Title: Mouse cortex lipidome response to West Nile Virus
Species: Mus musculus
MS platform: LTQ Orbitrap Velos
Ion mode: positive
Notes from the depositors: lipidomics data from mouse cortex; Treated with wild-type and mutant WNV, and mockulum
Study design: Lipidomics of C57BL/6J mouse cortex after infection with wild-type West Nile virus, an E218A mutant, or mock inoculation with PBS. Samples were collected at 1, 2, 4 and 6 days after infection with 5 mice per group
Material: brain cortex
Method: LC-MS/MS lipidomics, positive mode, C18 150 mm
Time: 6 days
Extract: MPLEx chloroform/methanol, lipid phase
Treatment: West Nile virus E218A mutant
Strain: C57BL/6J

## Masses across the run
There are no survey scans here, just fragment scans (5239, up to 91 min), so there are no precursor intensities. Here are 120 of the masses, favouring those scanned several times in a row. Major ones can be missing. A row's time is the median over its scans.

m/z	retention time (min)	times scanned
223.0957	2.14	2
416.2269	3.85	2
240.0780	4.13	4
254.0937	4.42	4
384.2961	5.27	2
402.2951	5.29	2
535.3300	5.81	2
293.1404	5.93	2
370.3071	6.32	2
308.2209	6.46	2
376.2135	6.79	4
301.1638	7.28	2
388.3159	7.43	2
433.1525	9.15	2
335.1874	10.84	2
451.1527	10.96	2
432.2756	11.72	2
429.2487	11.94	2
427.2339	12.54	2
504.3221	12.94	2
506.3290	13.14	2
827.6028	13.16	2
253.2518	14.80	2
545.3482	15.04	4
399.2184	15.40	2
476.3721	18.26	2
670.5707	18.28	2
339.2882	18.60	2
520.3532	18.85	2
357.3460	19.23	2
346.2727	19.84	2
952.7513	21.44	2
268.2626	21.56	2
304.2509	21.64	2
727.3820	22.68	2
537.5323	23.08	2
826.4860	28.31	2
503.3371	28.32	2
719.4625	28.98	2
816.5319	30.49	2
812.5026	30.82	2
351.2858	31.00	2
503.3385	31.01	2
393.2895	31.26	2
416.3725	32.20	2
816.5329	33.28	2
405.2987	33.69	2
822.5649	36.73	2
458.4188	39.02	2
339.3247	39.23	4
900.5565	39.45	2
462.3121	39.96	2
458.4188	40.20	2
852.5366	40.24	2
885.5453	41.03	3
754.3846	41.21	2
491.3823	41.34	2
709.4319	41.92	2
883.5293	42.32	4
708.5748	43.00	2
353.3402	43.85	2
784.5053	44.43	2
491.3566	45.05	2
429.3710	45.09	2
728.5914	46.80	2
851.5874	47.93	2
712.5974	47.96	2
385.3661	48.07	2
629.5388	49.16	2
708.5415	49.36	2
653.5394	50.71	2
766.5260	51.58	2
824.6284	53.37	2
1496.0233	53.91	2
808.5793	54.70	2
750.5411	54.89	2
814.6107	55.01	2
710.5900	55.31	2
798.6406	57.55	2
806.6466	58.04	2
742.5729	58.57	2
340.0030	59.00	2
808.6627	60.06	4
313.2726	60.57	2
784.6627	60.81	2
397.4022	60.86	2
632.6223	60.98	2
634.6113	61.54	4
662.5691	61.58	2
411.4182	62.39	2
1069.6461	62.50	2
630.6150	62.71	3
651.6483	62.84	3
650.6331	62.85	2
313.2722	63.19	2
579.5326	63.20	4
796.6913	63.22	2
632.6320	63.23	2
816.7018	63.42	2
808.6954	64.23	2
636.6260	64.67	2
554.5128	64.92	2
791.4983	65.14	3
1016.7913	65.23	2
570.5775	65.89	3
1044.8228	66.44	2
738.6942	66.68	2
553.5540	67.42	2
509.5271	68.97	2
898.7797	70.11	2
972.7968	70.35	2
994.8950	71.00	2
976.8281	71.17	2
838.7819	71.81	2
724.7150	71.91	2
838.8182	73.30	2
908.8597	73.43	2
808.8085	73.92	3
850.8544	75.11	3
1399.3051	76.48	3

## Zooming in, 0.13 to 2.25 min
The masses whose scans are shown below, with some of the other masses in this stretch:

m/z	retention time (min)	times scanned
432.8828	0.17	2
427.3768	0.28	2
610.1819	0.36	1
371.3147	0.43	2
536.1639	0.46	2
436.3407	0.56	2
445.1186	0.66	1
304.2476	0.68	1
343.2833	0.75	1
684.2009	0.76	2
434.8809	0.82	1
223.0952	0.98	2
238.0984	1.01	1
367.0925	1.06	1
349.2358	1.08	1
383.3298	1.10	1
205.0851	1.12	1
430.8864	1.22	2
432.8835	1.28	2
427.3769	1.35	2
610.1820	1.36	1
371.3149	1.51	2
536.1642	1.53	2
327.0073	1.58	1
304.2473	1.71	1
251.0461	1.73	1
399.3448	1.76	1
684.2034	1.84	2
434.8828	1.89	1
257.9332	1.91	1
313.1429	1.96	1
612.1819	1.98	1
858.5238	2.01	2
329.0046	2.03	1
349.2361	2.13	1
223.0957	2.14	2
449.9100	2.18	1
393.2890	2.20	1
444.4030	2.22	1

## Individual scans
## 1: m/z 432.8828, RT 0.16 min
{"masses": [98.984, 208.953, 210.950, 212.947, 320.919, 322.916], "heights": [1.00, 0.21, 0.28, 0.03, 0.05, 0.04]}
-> Reads as inorganic or metal-containing ion. (p = 0.80)

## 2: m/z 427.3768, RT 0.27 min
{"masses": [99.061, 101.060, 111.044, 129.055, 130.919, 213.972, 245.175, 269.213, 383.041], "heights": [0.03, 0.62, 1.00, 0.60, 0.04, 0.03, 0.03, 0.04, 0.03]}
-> Likely formula C26H50O4 ([M+H]+, ion C26H51O4+). (p = 0.99). Likely class: Fatty Acyls.
Annotated peaks:
  129.055 C6H9O3+
  111.044 C6H7O2+
  101.060 C5H9O2+
Possible structures for C26H50O4 [M+H]+ (probability):
  bis(8-methylnonyl) hexanedioate, CC(C)CCCCCCCOC(=O)CCCCC(=O)OCCCCCCCC(C)C 0.21
  didecyl hexanedioate, CCCCCCCCCCOC(=O)CCCCC(=O)OCCCCCCCCCC 0.08
  bis(5-methyl-2-propan-2-ylhexyl) hexanedioate, CC(C)CCC(COC(=O)CCCCC(=O)OCC(CCC(C)C)C(C)C)C(C)C 0.03
  something else 0.68

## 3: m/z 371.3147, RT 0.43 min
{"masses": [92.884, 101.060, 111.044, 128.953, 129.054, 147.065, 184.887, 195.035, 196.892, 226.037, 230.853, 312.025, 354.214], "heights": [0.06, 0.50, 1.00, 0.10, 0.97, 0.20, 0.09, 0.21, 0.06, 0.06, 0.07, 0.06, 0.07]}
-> [M+H]+ of C22H42O4; best candidate, uncertain: Di(2-ethylhexyl) adipate, CCCCC(CC)COC(=O)CCCCC(=O)OCC(CC)CCCC. (p = 0.68). Likely class: Fatty Acyls. This scan alone may not settle the call.
Annotated peaks:
  147.065 C6H11O4+
  129.054 C6H9O3+
  111.044 C6H7O2+
  101.060 C5H9O2+
Possible structures for C22H42O4 [M+H]+ (probability):
  Di(2-ethylhexyl) adipate, CCCCC(CC)COC(=O)CCCCC(=O)OCC(CC)CCCC 0.68
  Dioctyl adipate, CCCCCCCCOC(=O)CCCCC(=O)OCCCCCCCC 0.06
  something else 0.26

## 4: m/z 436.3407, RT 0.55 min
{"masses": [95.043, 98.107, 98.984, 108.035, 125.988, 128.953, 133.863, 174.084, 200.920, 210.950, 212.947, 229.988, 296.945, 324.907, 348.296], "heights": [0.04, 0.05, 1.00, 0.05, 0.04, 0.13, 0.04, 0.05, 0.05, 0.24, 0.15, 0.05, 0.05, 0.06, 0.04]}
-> Best ion formula, uncertain: C26H46NO4+. This scan alone may not settle the call. Some main peaks are unassigned, so the spectrum may be mixed.

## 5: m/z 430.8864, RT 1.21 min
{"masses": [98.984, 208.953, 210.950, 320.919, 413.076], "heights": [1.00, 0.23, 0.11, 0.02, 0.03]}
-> Reads as inorganic or metal-containing ion. (p = 0.80)

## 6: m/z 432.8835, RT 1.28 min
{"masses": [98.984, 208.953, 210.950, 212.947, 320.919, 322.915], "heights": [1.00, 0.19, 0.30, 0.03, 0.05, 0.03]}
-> Reads as inorganic or metal-containing ion. (p = 0.80)

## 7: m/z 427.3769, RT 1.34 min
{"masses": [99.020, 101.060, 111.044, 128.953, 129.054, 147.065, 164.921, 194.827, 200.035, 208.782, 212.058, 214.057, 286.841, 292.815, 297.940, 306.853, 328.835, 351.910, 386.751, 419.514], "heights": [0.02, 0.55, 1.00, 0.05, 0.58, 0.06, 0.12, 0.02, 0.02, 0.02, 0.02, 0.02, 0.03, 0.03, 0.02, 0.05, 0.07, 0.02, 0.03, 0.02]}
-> Tentative formulas, best first: C26H51O4+, score 0.58. Top candidate: [M+H]+ of C26H50O4. If C26H51O4+: peaks explained: 147.065 C6H11O4+, 129.054 C6H9O3+, 111.044 C6H7O2+, 101.060 C5H9O2+.

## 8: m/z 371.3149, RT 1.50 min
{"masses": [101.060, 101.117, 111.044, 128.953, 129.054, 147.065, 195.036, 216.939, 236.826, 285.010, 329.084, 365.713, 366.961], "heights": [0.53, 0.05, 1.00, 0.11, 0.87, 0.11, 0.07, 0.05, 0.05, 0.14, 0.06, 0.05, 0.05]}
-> Likely formula C22H42O4 ([M+H]+, ion C22H43O4+). (p = 0.86). Likely class: Fatty Acyls. This scan alone may not settle the call.
Annotated peaks:
  147.065 C6H11O4+
  129.054 C6H9O3+
  111.044 C6H7O2+
  101.060 C5H9O2+

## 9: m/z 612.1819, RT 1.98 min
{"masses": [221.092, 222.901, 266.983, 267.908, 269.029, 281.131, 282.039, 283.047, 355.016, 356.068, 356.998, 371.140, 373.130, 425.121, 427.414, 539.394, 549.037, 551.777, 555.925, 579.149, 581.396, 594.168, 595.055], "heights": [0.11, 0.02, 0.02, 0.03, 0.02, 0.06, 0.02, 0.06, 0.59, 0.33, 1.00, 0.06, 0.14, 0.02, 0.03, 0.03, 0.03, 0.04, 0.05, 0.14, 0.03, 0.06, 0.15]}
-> Reads as siloxane background ion. This scan alone may not settle the call. (p = 0.80)

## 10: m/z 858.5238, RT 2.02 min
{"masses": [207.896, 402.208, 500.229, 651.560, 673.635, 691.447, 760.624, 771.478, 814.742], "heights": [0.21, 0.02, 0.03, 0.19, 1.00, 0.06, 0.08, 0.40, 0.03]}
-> Ion formula C46H78NNaO10P+; adduct and structure open. This scan alone may not settle the call. Some main peaks are unassigned, so the spectrum may be mixed.

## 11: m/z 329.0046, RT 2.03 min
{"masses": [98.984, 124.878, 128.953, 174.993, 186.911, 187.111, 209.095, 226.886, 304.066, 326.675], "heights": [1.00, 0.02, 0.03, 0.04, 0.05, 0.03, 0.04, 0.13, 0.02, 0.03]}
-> Reads as inorganic or metal-containing ion. (p = 0.80)

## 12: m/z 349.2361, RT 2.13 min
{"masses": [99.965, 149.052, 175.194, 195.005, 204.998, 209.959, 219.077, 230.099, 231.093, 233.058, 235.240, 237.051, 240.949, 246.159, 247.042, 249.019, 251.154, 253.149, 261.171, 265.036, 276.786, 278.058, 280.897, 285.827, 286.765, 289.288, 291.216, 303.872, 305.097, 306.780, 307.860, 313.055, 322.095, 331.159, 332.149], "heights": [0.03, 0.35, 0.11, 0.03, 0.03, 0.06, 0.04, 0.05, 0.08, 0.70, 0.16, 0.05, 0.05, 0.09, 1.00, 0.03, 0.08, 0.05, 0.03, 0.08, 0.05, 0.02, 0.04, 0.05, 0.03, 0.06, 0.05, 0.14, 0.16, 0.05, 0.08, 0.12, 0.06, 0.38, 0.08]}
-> Best ion formula, uncertain: C21H33O4+. This scan alone may not settle the call. Some main peaks are unassigned, so the spectrum may be mixed.

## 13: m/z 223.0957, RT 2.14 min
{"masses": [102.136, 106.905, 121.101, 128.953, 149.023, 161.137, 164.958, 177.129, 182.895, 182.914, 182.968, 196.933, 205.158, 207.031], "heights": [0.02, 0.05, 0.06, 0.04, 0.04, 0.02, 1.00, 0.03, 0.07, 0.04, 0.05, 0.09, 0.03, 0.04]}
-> Best ion formula, uncertain: C12H15O4+. This ion alone may not settle the call. Some main peaks are unassigned, so the spectrum may be mixed.

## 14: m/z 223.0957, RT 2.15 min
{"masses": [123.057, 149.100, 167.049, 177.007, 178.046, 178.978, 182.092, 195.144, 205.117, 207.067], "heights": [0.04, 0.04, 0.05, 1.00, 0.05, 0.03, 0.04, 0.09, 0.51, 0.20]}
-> Best ion formula, uncertain: C12H15O4+. This ion alone may not settle the call. Some main peaks are unassigned, so the spectrum may be mixed.

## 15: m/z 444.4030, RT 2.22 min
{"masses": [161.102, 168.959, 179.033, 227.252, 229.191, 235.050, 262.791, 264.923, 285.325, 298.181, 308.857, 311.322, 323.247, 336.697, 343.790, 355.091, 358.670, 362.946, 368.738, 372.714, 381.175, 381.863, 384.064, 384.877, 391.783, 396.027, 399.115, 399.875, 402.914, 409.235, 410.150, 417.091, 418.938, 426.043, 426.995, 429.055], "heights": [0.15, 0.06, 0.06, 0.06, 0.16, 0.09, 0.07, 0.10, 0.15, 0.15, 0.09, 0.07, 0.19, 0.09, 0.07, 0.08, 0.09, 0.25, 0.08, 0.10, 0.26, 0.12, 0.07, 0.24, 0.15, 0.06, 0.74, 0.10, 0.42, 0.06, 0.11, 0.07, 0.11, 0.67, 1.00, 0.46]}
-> Best ion formula, uncertain: C26H54NO4+. Some main peaks are unassigned, so the spectrum may be mixed.

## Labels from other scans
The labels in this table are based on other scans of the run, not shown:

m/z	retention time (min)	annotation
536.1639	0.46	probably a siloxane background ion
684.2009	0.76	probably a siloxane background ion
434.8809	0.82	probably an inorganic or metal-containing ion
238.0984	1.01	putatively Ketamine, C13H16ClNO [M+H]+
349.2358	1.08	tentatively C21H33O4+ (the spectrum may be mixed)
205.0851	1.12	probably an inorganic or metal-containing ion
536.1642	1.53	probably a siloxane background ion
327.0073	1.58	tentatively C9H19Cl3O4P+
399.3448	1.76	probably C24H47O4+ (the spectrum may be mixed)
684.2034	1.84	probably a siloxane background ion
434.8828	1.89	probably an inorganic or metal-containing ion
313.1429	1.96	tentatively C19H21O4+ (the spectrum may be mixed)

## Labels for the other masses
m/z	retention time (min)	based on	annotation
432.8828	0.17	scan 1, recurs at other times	probably an inorganic or metal-containing ion (perhaps background, or a peak's tail)
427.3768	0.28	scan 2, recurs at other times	probably C26H50O4 [M+H]+ (perhaps background, or a peak's tail)
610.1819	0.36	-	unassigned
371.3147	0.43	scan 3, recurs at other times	tentatively Di(2-ethylhexyl) adipate, C22H42O4 [M+H]+, usually a lab contaminant (perhaps background, or a peak's tail)
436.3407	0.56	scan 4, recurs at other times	tentatively C26H46NO4+ (the spectrum may be mixed) (perhaps background, or a peak's tail)
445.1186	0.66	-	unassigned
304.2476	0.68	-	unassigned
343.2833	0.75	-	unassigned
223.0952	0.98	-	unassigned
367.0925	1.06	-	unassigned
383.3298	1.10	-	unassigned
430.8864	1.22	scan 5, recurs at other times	probably an inorganic or metal-containing ion (perhaps background, or a peak's tail)
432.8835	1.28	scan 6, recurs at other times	probably an inorganic or metal-containing ion (perhaps background, or a peak's tail)
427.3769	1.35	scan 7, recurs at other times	unassigned (perhaps background, or a peak's tail)
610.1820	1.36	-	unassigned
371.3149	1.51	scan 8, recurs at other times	probably C22H42O4 [M+H]+ (perhaps background, or a peak's tail)
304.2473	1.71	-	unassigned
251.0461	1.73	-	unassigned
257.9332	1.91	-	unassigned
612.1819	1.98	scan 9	probably a siloxane background ion
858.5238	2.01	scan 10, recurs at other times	probably C46H78NNaO10P+ (the spectrum may be mixed) (perhaps background, or a peak's tail)
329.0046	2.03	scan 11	probably an inorganic or metal-containing ion
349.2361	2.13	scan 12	tentatively C21H33O4+ (the spectrum may be mixed)
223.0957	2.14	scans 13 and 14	tentatively C12H15O4+ (the spectrum may be mixed)
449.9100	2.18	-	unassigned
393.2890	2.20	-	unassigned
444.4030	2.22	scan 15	tentatively C26H54NO4+ (the spectrum may be mixed)